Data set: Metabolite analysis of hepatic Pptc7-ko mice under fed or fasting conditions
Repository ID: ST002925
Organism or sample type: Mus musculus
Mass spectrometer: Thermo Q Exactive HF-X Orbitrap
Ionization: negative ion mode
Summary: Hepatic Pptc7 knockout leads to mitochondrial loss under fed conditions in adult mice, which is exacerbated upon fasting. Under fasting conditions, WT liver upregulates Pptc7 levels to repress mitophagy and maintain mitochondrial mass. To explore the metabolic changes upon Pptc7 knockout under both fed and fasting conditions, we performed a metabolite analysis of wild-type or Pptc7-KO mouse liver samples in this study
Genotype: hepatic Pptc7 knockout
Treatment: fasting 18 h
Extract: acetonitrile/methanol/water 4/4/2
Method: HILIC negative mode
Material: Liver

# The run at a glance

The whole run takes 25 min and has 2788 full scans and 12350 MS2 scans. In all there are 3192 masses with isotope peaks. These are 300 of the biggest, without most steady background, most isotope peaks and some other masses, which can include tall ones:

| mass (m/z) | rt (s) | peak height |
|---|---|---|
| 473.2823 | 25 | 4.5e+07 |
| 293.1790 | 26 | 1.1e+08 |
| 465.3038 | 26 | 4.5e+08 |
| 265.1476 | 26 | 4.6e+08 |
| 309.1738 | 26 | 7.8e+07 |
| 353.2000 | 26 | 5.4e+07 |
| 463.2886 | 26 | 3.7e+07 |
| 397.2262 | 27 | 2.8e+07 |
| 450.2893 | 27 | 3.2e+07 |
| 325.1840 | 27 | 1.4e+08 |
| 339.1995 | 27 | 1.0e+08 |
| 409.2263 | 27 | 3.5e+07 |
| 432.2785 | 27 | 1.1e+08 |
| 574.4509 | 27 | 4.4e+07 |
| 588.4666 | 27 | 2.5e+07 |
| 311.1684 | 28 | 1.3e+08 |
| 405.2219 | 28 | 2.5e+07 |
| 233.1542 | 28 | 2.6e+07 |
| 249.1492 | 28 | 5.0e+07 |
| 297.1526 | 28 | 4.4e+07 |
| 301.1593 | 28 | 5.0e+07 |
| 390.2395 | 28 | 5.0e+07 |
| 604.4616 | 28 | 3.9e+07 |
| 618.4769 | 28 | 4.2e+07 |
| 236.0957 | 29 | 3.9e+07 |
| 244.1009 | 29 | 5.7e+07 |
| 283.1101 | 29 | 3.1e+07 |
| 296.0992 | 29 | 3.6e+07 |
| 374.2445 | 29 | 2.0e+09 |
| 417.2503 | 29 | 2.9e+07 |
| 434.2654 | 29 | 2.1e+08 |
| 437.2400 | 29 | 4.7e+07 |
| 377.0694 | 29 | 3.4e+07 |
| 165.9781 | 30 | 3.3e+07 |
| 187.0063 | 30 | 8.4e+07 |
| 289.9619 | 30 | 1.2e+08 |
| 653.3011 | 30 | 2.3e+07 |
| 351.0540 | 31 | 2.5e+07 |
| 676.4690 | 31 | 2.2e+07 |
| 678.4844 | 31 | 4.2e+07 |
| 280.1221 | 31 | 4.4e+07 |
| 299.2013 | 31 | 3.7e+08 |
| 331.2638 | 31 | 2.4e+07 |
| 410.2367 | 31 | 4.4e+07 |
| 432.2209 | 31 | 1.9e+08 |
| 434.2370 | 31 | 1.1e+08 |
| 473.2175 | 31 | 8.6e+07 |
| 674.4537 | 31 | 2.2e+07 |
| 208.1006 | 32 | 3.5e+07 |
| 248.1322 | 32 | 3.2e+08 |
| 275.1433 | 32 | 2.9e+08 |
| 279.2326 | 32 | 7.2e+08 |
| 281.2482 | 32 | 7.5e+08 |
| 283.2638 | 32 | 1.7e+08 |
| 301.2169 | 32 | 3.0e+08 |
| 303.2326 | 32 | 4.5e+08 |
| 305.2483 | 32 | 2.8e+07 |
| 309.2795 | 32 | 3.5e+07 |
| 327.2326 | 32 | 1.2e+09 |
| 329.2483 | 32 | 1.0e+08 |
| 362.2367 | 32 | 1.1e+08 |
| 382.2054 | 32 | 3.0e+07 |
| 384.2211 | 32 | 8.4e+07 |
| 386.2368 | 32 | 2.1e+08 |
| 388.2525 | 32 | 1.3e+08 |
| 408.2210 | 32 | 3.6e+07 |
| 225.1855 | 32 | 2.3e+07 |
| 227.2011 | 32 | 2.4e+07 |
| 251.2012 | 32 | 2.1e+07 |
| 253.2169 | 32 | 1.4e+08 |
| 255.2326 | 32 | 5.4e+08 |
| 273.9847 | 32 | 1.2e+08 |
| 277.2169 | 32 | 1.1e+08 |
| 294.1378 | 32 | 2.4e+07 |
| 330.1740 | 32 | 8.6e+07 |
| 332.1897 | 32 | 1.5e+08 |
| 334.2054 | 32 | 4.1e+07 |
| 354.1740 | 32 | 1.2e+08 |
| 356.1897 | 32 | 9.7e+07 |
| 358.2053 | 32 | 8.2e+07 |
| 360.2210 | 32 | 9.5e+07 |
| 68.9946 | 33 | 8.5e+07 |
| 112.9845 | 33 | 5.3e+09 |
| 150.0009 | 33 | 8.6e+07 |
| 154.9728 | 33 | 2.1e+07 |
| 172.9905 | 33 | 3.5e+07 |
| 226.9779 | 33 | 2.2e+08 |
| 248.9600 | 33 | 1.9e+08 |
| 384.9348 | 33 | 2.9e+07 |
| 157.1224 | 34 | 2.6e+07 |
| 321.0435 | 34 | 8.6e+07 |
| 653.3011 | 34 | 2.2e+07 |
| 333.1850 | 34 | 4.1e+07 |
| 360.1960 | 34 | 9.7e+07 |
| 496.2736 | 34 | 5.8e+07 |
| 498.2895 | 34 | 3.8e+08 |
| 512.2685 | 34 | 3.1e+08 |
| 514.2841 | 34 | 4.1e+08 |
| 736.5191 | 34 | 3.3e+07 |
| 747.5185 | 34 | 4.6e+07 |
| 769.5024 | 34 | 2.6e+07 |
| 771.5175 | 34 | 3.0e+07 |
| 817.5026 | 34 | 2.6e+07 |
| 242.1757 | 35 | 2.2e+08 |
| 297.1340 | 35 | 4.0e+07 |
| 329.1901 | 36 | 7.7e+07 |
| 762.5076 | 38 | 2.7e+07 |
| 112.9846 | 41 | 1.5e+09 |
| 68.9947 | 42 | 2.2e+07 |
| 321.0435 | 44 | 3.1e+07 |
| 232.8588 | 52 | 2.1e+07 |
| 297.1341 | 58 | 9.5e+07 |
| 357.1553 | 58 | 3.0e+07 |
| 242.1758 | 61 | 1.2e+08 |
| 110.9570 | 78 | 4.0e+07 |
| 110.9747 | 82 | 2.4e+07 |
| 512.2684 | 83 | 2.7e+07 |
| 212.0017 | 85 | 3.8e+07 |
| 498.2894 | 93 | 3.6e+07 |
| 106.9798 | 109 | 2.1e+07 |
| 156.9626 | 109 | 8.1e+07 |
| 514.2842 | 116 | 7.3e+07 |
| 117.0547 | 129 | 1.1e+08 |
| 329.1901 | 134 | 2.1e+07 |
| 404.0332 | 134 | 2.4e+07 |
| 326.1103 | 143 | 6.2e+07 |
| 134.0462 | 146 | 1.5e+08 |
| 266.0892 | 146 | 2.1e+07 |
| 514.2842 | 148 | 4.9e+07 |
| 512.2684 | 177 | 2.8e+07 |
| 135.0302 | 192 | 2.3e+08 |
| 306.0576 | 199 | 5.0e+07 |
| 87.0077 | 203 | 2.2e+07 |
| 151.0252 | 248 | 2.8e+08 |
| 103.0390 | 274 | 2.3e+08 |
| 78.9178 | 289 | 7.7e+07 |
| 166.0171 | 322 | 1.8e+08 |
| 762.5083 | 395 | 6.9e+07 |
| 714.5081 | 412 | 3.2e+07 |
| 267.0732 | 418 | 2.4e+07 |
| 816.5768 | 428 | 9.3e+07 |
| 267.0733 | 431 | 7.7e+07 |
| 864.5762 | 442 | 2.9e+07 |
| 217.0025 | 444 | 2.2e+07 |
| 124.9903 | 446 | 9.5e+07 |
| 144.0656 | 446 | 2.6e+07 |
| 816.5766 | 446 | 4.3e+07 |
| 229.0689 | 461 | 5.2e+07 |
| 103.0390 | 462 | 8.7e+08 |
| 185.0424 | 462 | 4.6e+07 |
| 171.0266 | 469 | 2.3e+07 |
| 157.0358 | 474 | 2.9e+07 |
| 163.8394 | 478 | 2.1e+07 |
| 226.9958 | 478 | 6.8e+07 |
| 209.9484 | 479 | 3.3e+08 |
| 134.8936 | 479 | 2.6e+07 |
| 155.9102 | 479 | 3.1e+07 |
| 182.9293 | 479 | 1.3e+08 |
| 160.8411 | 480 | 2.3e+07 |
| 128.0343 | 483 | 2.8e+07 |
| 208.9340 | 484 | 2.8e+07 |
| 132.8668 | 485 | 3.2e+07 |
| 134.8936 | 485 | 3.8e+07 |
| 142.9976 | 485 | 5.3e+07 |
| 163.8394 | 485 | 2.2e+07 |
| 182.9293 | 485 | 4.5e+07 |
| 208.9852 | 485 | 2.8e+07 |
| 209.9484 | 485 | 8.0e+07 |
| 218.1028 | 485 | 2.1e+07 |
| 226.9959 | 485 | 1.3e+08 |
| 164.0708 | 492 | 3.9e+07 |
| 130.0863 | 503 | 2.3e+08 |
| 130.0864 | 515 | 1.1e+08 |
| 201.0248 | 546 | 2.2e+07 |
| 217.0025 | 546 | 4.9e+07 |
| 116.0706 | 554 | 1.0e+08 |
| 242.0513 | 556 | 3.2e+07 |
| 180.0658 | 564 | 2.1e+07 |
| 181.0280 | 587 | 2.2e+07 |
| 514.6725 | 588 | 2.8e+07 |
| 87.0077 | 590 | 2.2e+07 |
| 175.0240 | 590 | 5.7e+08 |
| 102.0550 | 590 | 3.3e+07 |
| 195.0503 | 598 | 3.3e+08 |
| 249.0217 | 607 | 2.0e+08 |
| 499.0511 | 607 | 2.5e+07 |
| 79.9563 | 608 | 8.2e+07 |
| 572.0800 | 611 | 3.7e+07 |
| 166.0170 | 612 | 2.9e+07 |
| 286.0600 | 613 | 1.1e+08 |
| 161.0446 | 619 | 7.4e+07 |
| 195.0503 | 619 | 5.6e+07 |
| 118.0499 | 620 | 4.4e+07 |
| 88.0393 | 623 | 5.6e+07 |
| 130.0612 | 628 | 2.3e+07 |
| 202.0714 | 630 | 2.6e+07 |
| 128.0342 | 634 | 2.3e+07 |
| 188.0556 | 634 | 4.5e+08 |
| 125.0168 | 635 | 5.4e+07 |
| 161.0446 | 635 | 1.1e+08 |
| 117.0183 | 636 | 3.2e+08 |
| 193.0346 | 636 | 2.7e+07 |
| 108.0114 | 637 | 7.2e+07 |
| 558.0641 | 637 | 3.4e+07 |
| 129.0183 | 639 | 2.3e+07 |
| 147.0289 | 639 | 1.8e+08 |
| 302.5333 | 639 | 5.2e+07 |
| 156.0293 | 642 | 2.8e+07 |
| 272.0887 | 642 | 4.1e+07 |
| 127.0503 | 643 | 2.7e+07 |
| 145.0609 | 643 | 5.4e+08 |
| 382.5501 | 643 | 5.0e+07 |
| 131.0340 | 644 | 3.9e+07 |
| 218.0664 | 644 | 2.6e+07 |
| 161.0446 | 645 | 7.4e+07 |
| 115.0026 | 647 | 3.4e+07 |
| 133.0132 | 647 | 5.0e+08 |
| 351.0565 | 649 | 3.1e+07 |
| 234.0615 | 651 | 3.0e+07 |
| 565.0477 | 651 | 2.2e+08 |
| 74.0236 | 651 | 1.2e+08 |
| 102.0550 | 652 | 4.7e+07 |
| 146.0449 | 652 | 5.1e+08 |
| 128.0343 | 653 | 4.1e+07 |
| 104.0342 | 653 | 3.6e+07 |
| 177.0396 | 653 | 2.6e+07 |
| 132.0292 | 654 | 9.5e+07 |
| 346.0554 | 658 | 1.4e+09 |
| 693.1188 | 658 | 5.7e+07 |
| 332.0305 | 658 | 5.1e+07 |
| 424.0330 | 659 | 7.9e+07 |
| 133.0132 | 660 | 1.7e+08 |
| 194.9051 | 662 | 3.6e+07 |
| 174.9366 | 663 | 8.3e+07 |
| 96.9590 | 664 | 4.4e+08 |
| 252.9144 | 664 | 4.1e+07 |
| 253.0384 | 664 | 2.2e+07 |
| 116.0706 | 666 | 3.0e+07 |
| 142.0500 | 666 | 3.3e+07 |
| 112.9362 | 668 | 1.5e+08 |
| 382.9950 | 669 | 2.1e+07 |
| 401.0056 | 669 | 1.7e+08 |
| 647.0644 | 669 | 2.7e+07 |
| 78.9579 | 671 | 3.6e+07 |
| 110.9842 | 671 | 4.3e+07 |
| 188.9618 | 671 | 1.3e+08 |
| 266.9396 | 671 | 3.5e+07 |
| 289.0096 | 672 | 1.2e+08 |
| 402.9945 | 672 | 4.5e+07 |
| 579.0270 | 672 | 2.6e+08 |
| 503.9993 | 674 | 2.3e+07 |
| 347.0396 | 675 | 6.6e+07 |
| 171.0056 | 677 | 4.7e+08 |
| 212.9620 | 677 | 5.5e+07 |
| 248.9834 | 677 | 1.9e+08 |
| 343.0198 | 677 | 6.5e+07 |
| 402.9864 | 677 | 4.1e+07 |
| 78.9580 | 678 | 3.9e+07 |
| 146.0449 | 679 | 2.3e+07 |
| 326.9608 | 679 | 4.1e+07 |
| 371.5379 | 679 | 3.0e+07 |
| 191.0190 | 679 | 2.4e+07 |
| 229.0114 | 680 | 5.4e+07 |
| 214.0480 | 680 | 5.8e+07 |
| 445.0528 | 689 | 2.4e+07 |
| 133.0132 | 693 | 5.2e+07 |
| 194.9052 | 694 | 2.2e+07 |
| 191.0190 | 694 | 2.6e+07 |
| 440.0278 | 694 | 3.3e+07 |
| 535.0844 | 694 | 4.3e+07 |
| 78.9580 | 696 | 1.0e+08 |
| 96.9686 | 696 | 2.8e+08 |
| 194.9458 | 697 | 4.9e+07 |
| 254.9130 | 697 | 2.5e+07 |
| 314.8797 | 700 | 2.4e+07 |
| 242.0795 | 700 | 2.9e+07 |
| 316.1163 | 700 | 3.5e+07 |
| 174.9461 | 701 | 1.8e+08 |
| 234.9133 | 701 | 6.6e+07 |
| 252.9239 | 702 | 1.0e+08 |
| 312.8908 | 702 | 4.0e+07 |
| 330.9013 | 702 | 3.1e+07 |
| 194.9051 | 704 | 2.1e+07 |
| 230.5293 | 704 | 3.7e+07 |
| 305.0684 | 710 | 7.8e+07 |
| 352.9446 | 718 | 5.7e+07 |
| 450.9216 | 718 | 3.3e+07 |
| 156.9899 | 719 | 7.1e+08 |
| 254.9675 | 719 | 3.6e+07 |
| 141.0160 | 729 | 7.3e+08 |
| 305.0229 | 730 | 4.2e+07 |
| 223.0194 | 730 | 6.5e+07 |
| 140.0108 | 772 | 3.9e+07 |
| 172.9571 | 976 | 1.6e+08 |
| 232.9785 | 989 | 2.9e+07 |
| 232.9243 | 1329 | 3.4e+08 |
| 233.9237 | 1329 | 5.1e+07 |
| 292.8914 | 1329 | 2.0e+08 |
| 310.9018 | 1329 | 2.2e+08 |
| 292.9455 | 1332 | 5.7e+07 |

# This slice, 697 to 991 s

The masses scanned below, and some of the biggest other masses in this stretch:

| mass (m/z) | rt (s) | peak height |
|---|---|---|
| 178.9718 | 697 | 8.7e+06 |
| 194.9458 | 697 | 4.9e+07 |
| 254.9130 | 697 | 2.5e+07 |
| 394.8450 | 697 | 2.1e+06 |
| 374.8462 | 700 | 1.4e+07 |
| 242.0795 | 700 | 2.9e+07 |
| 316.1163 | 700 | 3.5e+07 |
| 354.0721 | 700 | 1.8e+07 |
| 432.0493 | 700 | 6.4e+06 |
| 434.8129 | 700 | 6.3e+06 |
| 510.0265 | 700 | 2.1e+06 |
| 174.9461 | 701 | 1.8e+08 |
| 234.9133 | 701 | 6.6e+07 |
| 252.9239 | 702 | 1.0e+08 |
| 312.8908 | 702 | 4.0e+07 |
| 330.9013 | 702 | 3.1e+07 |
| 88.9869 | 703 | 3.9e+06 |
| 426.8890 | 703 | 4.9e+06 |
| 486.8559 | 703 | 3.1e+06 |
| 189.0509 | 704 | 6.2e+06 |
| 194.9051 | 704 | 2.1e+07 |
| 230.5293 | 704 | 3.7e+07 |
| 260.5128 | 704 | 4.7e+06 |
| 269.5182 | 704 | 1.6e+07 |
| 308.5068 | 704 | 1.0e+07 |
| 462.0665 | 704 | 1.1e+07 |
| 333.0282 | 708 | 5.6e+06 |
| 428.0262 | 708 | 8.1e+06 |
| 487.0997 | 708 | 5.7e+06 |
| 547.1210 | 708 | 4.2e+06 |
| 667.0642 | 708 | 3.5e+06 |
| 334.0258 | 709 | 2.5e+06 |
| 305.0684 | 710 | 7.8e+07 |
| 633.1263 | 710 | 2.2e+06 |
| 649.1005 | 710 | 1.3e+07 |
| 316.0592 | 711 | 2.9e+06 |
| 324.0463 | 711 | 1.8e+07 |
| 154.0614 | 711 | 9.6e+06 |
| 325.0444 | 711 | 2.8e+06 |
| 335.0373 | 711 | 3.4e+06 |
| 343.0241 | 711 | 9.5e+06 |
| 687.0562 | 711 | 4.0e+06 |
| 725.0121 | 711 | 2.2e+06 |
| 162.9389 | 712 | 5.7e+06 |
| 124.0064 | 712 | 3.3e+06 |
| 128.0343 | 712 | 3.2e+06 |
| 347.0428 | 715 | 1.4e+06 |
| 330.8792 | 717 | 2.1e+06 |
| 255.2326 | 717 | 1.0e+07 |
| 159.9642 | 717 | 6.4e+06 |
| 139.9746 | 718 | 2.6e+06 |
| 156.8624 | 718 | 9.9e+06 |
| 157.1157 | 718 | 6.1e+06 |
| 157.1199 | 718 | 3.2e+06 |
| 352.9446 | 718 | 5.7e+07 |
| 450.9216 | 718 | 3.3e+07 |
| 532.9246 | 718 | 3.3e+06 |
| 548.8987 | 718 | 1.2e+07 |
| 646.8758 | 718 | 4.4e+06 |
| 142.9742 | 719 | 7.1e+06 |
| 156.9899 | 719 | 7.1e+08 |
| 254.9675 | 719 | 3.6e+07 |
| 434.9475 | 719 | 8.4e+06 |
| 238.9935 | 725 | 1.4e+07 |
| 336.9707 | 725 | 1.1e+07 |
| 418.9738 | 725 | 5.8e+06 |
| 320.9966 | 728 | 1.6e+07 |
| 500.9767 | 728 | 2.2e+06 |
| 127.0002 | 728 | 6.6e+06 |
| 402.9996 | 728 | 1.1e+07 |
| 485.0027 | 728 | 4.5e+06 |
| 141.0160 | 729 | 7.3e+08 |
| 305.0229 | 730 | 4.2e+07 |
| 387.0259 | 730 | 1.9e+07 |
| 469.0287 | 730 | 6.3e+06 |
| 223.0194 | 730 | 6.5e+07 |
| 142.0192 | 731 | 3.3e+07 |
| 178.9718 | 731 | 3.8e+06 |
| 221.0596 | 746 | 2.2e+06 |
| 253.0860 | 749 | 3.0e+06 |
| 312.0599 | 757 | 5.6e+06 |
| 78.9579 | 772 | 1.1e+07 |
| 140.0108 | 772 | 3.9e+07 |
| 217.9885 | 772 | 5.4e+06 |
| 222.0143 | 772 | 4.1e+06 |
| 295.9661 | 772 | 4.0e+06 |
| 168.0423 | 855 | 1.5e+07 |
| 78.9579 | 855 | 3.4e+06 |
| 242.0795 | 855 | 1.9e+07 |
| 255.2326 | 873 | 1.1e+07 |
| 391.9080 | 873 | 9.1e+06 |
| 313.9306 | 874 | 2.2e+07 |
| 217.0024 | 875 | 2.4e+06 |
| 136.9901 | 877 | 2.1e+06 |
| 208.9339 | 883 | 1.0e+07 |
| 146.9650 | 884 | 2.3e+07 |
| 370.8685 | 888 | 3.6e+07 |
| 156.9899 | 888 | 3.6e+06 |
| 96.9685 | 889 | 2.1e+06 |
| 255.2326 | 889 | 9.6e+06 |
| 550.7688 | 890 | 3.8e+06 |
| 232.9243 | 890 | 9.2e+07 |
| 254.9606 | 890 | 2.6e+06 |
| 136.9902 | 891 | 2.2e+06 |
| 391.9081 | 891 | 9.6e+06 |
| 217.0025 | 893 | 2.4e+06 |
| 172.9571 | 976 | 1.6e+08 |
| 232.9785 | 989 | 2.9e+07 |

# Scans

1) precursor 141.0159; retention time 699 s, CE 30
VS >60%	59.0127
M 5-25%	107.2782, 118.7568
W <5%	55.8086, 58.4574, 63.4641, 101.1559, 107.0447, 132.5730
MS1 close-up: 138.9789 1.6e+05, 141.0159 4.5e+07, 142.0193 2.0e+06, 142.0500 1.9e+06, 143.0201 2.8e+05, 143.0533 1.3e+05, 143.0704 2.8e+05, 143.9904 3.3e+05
The ion is CH5N2O6-. May be an in-source fragment. Much of the strong signal is not assigned to this ion.

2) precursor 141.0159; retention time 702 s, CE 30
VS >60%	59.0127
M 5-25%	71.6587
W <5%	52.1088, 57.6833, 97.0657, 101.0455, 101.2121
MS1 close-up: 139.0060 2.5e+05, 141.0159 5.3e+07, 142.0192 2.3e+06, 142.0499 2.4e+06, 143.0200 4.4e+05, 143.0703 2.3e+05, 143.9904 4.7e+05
The ion is CH5N2O6-. May be an in-source fragment. Much of the strong signal is not assigned to this ion.

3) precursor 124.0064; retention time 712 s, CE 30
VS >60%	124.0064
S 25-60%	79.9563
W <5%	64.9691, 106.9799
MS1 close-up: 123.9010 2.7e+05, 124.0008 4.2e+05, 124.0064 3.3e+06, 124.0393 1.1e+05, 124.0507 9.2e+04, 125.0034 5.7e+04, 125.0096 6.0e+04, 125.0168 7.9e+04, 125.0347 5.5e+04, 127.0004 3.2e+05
Taurine, NCCS(=O)(=O)O or a close isomer (C2H7NO3S, [M-H]-).
Peaks:
- 124.0064 precursor
- 64.9691 HO2S- loss of C2H5NO
Possible structures for C2H7NO3S [M-H]- (probability):
- Taurine, NCCS(=O)(=O)O, p=0.48
- not listed, p=0.52

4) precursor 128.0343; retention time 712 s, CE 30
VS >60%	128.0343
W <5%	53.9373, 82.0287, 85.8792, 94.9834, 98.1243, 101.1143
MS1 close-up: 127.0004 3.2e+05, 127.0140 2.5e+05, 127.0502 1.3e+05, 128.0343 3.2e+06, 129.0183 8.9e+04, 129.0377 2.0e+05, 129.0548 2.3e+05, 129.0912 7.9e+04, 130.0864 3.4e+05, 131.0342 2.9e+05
Best ion formula, uncertain: C5H6NO3-. This scan alone may not settle the call.

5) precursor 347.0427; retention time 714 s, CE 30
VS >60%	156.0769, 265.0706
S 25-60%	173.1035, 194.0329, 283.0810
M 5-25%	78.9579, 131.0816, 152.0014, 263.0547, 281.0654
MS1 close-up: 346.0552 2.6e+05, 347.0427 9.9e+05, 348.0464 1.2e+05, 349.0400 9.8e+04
Reads as inorganic or metal-containing ion. This scan alone may not settle the call.

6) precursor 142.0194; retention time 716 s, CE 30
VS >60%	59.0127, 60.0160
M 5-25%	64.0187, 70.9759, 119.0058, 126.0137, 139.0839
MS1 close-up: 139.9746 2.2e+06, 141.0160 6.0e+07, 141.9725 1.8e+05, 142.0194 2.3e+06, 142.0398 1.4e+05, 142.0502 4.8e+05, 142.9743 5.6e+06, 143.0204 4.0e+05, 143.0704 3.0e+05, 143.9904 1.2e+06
No annotation.

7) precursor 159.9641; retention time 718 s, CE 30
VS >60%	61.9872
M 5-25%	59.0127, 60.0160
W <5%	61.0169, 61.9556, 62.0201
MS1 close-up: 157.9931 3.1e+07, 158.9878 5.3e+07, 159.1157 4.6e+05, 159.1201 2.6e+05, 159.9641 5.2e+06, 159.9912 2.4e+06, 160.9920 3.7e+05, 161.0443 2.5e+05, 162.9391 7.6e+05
Reads as salt cluster ion (C2H3NO5K-).

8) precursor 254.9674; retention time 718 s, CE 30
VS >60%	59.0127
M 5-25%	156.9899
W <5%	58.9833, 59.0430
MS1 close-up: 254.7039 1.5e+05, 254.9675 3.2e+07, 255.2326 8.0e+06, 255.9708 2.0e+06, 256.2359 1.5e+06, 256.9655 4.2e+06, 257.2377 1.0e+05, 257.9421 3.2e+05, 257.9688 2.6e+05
Reads as salt cluster ion (C6H9O6K2-).

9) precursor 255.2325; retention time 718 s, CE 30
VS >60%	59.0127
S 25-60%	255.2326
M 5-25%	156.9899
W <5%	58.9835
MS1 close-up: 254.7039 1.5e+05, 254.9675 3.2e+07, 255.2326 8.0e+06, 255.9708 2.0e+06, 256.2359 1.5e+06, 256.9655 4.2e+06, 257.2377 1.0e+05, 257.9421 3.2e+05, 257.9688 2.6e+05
C16H31O2-; most likely C16H32O2 as [M-H]-. No structure assigned. The spectrum may be mixed.
Peaks:
- 255.2326 precursor
- 59.0127 C2H3O2- loss of C14H28
Possible structures for C16H32O2 [M-H]- (probability):
- Tetradecyl acetate, CCCCCCCCCCCCCCOC(C)=O, p=0.26
- tetradecan-2-yl acetate, CCCCCCCCCCCCC(C)OC(C)=O, p=0.05
- tetradecan-5-yl acetate, CCCCCCCCCC(CCCC)OC(C)=O, p=0.03
- not listed, p=0.66

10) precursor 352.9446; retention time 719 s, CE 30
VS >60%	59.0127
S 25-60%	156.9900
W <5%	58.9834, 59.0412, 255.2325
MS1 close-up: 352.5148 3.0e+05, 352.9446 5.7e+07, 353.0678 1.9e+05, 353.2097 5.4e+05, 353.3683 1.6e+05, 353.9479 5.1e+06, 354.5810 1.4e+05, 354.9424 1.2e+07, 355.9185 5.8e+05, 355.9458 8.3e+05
Reads as salt cluster ion (C6H12O10PK2-).

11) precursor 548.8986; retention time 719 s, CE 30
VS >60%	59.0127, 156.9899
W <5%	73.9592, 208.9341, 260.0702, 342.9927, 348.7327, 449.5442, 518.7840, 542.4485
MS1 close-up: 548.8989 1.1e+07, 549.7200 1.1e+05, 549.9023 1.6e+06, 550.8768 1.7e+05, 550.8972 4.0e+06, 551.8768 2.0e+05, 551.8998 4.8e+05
Reads as salt cluster ion (C6H8O14F6P2Na3-).

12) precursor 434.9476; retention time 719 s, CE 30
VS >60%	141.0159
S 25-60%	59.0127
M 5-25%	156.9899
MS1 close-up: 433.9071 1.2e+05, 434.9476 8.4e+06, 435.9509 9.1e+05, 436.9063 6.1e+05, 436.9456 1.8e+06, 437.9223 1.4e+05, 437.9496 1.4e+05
Reads as salt cluster ion (C8H15O12PNaK2-).

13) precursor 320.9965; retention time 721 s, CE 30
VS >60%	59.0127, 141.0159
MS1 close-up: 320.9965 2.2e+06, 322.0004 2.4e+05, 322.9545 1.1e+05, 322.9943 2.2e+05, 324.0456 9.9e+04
Reads as salt cluster ion (C8H12O8Na2K-).

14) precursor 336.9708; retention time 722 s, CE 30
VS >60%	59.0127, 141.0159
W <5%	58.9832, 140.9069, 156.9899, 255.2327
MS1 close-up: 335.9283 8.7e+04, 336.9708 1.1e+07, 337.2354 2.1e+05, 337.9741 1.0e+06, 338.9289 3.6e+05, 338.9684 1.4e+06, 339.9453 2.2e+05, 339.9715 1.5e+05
Reads as salt cluster ion (C8H12O8NaK2-).

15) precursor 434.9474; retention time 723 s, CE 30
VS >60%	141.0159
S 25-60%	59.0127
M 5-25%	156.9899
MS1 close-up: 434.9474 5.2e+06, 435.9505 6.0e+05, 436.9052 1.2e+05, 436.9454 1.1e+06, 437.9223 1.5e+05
Reads as salt cluster ion (C8H15O12PNaK2-).

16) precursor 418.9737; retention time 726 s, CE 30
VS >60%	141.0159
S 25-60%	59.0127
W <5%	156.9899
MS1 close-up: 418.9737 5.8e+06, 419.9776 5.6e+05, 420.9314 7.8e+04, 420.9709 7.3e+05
Reads as salt cluster ion (C10H15O10Na2K2-).

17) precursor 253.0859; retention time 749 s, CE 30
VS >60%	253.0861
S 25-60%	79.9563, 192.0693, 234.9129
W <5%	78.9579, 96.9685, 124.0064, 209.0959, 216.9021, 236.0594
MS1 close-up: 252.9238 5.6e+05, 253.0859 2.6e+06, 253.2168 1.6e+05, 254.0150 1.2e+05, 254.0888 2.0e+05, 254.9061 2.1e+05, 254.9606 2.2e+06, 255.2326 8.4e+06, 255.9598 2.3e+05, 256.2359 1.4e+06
C8H17N2O5S-; most likely C8H18N2O5S as [M-H]-. No structure assigned. Likely class: Carboxylic acids and derivatives.
Peaks:
- 253.0861 precursor
- 236.0594 C8H14NO5S- loss of NH3
- 209.0959 C7H17N2O3S- loss of CO2
- 192.0693 C7H14NO3S- loss of CH3NO2
- 124.0064 C2H6NO3S- loss of C6H11NO2
Possible structures for C8H18N2O5S [M-H]- (probability):
- NC(CCCCNCCS(=O)(=O)O)C(=O)O (in silico), p=0.20
- NCCCCC(NCCS(=O)(=O)O)C(=O)O (in silico), p=0.03
- not listed, p=0.77

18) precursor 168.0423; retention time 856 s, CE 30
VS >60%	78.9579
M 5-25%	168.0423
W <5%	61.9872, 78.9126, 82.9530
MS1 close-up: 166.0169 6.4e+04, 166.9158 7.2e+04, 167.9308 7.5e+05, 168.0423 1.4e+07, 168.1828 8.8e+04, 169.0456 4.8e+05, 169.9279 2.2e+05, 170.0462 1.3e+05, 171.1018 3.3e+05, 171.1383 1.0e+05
C4H11NO4P-; most likely C4H12NO4P as [M-H]-. No structure assigned. Likely class: Organic phosphoric acids and derivatives.
Peaks:
- 168.0423 precursor
- 78.9579 O3P- loss of C4H11NO
Possible structures for C4H12NO4P [M-H]- (probability):
- Demanyl phosphate, CN(C)CCOP(=O)(O)O, p=0.41
- (2-amino-2-methylpropyl) dihydrogen phosphate, CC(C)(N)COP(=O)(O)O, p=0.04
- not listed, p=0.55

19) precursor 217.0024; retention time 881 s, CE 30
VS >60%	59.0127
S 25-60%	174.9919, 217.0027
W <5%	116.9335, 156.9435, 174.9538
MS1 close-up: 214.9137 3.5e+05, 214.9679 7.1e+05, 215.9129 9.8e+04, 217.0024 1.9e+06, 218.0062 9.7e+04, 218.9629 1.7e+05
Losses from the precursor: C2H2O to 174.9919. Tentative formulas, best first: C4H11O6P2- 0.21.

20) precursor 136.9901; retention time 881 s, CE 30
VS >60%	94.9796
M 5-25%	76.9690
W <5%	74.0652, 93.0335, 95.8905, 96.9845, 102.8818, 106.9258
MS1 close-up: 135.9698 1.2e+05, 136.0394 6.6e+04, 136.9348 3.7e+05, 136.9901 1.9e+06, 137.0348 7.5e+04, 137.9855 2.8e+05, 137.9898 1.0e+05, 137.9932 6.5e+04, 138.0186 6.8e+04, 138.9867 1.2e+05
Best ion formula, uncertain: C3H5O4S-.
Peaks:
- 94.9796 CH3O3S- loss of C2H2O
- 76.9690 CHO2S- loss of C2H4O2

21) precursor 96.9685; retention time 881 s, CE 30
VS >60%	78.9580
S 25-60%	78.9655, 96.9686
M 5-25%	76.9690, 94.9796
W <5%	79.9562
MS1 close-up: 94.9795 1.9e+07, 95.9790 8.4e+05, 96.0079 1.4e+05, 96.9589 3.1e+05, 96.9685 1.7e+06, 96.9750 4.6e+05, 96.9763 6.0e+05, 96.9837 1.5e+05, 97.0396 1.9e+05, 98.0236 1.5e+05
Reads as inorganic or metal-containing ion.

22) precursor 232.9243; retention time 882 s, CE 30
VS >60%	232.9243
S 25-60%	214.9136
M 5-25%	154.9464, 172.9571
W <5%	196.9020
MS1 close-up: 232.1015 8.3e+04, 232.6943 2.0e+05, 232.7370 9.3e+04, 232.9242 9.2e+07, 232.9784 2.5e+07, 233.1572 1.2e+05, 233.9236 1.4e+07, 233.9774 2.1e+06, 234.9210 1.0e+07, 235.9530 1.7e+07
Reads as inorganic or metal-containing ion.

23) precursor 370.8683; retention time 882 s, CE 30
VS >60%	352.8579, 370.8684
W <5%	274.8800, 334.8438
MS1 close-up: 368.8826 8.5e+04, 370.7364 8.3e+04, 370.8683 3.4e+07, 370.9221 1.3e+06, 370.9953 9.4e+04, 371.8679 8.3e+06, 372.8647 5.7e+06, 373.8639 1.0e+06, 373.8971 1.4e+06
Reads as inorganic or metal-containing ion.

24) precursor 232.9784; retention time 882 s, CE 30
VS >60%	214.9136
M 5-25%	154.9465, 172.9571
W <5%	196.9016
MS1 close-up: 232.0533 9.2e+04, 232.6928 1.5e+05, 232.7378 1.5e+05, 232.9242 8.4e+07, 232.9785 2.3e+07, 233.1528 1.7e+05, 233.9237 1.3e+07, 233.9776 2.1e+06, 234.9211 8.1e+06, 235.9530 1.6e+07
Reads as inorganic or metal-containing ion. The spectrum may be mixed.

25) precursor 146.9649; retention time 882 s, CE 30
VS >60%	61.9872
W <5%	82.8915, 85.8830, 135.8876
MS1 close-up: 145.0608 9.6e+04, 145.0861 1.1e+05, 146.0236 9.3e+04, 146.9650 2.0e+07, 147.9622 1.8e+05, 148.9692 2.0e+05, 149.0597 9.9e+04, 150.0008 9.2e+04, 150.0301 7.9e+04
Reads as inorganic or metal-containing ion.

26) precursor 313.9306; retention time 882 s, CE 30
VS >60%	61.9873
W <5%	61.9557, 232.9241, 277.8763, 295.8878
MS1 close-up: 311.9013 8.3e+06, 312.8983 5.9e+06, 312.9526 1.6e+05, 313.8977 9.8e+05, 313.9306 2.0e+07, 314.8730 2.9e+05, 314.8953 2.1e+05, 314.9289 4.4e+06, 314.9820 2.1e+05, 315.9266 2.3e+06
Reads as inorganic or metal-containing ion.

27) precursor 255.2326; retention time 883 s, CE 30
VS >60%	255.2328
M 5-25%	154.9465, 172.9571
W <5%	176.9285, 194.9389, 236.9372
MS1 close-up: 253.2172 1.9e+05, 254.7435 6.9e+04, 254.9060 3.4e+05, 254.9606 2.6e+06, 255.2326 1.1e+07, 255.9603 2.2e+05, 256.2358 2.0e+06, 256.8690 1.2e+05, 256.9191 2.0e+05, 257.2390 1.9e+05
Best ion formula, uncertain: C16H31O2-.

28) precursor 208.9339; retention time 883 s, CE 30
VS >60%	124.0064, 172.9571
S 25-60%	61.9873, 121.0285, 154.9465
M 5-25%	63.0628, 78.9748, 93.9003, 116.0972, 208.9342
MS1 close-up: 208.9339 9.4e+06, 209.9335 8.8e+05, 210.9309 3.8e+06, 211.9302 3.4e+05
Reads as metal adduct ion.

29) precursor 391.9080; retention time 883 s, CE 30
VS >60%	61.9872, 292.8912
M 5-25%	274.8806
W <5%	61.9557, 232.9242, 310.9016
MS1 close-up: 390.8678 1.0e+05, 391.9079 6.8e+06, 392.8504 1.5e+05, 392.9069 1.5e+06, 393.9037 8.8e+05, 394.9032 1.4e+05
Reads as inorganic or metal-containing ion.

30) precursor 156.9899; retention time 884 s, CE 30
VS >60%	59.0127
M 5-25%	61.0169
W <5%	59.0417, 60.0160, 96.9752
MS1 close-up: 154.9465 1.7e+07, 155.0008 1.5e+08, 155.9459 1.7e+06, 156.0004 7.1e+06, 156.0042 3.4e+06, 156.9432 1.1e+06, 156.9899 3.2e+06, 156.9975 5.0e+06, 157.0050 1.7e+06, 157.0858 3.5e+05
Losses from the precursor: H3PO4 to 59.0127. The spectrum may be mixed.

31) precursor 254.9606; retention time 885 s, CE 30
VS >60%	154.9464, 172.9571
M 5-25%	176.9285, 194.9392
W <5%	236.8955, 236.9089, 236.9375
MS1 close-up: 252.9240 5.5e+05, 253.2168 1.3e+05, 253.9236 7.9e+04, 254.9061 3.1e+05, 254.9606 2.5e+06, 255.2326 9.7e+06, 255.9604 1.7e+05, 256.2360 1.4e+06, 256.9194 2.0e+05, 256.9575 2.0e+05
Reads as inorganic or metal-containing ion. The spectrum may be mixed.

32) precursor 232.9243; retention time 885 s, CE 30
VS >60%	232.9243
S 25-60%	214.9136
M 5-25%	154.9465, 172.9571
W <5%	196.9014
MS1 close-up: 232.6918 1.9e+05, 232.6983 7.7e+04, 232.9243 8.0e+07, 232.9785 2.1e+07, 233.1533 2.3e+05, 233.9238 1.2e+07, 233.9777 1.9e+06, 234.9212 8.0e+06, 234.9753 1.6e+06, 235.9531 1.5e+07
Reads as inorganic or metal-containing ion.

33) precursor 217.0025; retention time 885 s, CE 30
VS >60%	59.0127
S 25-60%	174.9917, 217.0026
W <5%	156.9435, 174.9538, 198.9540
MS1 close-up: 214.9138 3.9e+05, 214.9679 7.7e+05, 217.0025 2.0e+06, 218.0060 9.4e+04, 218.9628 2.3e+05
Losses from the precursor: C2H2O to 174.9917. Tentative formulas, best first: C4H11O6P2- 0.26.

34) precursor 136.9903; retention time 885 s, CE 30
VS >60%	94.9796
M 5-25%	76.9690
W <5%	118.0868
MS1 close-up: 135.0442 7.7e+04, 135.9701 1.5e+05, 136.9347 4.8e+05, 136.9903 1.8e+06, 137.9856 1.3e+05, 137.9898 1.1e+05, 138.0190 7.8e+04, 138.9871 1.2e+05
Best ion formula, uncertain: C3H5O4S-. This scan alone may not settle the call.
Peaks:
- 94.9796 CH3O3S- loss of C2H2O
- 76.9690 CHO2S- loss of C2H4O2

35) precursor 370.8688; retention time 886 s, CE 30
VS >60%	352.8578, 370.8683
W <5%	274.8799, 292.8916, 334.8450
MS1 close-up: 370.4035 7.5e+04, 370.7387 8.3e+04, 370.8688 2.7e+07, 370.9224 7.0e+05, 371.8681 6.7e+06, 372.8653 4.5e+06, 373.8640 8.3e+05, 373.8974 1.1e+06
Reads as inorganic or metal-containing ion.

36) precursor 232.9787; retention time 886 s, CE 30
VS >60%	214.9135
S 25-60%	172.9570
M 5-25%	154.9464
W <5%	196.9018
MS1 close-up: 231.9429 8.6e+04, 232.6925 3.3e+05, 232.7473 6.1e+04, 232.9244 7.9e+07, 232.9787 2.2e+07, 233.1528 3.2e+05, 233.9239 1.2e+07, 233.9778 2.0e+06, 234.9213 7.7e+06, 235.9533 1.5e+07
Reads as inorganic or metal-containing ion. The spectrum may be mixed.

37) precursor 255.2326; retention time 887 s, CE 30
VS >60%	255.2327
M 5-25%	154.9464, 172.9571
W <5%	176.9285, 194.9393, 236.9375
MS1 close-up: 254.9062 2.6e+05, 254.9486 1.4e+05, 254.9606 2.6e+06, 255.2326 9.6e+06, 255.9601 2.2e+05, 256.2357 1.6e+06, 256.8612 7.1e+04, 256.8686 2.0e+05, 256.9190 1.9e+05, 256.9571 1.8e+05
Best ion formula, uncertain: C16H31O2-.

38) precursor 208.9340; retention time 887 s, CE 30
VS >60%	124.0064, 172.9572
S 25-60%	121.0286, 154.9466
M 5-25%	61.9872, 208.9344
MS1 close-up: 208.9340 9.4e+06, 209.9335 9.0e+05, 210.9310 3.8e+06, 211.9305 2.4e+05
Reads as metal adduct ion.

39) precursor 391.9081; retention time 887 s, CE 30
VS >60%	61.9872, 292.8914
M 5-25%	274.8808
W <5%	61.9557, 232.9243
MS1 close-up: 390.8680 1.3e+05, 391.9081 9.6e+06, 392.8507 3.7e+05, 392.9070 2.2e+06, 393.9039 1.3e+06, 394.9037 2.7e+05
Reads as inorganic or metal-containing ion.

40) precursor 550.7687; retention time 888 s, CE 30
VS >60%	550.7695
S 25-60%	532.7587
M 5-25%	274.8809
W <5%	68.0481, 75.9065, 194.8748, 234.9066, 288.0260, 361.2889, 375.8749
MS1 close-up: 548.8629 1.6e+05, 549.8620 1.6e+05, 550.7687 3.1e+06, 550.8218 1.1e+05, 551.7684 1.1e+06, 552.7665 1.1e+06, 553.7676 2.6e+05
Reads as inorganic or metal-containing ion.

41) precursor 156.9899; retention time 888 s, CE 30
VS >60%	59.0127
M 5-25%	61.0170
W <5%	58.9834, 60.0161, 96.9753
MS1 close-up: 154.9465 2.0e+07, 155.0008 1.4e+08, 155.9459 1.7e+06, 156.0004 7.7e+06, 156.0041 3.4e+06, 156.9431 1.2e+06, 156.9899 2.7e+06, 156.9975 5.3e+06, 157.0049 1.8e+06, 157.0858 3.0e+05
Losses from the precursor: H3PO4 to 59.0127. The spectrum may be mixed.

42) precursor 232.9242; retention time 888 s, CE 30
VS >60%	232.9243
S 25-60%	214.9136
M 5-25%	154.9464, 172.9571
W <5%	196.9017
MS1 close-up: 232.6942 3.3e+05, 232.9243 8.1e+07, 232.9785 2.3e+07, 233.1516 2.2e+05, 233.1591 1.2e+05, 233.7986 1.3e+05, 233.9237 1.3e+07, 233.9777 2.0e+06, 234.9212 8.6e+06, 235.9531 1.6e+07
Reads as inorganic or metal-containing ion.

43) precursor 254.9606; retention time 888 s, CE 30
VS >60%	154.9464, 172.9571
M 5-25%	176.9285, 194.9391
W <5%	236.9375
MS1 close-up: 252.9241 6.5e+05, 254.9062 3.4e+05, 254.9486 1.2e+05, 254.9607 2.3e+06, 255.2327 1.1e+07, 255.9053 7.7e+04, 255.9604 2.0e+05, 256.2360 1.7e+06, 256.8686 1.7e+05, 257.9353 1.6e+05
Reads as inorganic or metal-containing ion. The spectrum may be mixed.

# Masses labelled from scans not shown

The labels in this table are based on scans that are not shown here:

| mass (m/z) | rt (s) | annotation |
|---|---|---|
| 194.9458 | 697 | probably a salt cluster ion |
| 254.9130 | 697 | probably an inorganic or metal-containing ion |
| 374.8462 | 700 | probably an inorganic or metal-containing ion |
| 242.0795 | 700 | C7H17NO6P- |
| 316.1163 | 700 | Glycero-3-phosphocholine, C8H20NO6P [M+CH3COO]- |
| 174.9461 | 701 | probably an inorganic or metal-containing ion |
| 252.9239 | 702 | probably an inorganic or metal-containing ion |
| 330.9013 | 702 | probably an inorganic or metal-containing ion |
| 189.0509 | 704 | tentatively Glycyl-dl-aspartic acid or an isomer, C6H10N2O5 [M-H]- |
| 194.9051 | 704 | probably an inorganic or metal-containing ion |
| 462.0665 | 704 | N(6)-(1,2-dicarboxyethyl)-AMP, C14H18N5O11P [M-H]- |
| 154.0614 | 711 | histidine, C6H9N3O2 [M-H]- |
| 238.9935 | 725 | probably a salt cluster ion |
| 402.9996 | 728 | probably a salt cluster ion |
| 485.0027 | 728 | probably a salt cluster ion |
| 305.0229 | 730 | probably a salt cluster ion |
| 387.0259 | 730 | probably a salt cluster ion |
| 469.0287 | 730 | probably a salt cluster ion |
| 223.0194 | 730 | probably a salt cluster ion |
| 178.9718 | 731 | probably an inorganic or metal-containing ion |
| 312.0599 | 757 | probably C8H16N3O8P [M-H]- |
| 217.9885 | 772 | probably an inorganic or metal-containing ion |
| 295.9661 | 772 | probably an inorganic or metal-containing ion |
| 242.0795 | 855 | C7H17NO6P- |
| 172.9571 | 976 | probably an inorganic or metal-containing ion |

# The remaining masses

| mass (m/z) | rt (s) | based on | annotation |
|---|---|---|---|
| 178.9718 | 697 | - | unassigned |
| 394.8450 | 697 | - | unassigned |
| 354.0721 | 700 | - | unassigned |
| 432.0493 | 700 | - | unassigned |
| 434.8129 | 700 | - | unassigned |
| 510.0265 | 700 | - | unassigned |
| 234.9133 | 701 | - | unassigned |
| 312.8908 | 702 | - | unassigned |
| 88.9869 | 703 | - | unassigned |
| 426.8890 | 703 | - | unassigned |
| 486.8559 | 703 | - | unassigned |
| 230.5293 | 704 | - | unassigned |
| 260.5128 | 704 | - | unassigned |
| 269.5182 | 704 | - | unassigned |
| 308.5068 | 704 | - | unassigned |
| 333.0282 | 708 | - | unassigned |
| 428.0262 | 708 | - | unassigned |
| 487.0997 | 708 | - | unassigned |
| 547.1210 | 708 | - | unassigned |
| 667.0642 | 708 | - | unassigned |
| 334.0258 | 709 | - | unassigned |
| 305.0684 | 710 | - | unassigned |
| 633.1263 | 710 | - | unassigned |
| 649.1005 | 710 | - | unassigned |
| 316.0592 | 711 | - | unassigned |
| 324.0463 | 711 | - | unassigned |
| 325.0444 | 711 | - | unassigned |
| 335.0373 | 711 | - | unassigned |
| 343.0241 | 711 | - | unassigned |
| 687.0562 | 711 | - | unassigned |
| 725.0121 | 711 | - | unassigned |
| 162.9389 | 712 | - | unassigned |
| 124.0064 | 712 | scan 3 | Taurine or an isomer, C2H7NO3S [M-H]- |
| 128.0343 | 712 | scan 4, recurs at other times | tentatively C5H6NO3- (perhaps background, or a peak's tail) |
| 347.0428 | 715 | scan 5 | probably an inorganic or metal-containing ion |
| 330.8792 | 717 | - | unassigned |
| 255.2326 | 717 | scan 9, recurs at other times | probably C16H32O2 [M-H]- (the spectrum may be mixed) (perhaps background, or a peak's tail) |
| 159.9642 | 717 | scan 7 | probably a salt cluster ion |
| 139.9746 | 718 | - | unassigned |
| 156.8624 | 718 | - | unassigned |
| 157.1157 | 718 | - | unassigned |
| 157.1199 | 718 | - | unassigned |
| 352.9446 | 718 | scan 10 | probably a salt cluster ion |
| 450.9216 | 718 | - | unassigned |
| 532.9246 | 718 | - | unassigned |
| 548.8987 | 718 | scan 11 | probably a salt cluster ion |
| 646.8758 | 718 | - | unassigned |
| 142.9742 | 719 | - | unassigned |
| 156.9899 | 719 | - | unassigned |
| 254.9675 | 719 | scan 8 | probably a salt cluster ion |
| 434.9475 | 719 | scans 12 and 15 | probably a salt cluster ion |
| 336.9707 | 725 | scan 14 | probably a salt cluster ion |
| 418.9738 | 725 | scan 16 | probably a salt cluster ion |
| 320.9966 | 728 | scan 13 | probably a salt cluster ion |
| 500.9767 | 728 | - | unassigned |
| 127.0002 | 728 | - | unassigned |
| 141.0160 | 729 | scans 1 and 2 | probably CH5N2O6- (the spectrum may be mixed) |
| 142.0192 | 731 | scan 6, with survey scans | probably an isotope peak of 141.0160 |
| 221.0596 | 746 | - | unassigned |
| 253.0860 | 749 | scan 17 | probably C8H18N2O5S [M-H]- |
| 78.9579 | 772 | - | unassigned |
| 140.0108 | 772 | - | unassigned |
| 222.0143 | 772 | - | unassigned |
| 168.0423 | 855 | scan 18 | probably C4H12NO4P [M-H]- |
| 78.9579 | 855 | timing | probably an in-source fragment of the molecule that gives 168.0423 (C4H12NO4P) |
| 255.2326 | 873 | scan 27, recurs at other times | tentatively C16H31O2- (perhaps background, or a peak's tail) |
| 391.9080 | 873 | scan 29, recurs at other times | probably an inorganic or metal-containing ion (perhaps background, or a peak's tail) |
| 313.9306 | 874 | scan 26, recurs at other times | probably an inorganic or metal-containing ion (perhaps background, or a peak's tail) |
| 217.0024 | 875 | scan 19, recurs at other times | unassigned (perhaps background, or a peak's tail) |
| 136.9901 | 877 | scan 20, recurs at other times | tentatively C3H5O4S- (perhaps background, or a peak's tail) |
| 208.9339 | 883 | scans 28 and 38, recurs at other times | probably a metal adduct ion (perhaps background, or a peak's tail) |
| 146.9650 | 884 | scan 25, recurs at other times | probably an inorganic or metal-containing ion (perhaps background, or a peak's tail) |
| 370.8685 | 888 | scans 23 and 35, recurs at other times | probably an inorganic or metal-containing ion (perhaps background, or a peak's tail) |
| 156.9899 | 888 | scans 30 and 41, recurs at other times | unassigned (perhaps background, or a peak's tail) |
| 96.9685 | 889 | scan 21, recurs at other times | probably an inorganic or metal-containing ion (perhaps background, or a peak's tail) |
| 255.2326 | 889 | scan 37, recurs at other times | tentatively C16H31O2- (perhaps background, or a peak's tail) |
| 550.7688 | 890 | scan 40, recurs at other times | probably an inorganic or metal-containing ion (perhaps background, or a peak's tail) |
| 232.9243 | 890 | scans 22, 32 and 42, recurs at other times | probably an inorganic or metal-containing ion (perhaps background, or a peak's tail) |
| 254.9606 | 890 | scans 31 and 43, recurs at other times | probably an inorganic or metal-containing ion (perhaps background, or a peak's tail) |
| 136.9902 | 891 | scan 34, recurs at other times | tentatively C3H5O4S- (perhaps background, or a peak's tail) |
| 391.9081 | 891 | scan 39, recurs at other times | probably an inorganic or metal-containing ion (perhaps background, or a peak's tail) |
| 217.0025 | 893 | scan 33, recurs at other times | unassigned (perhaps background, or a peak's tail) |
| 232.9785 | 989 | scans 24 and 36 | probably an inorganic or metal-containing ion |

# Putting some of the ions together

- At 855 s, 2 masses probably come from one molecule, C4H12NO4P: 168.0423 [M-H]- and 78.9579 fragment.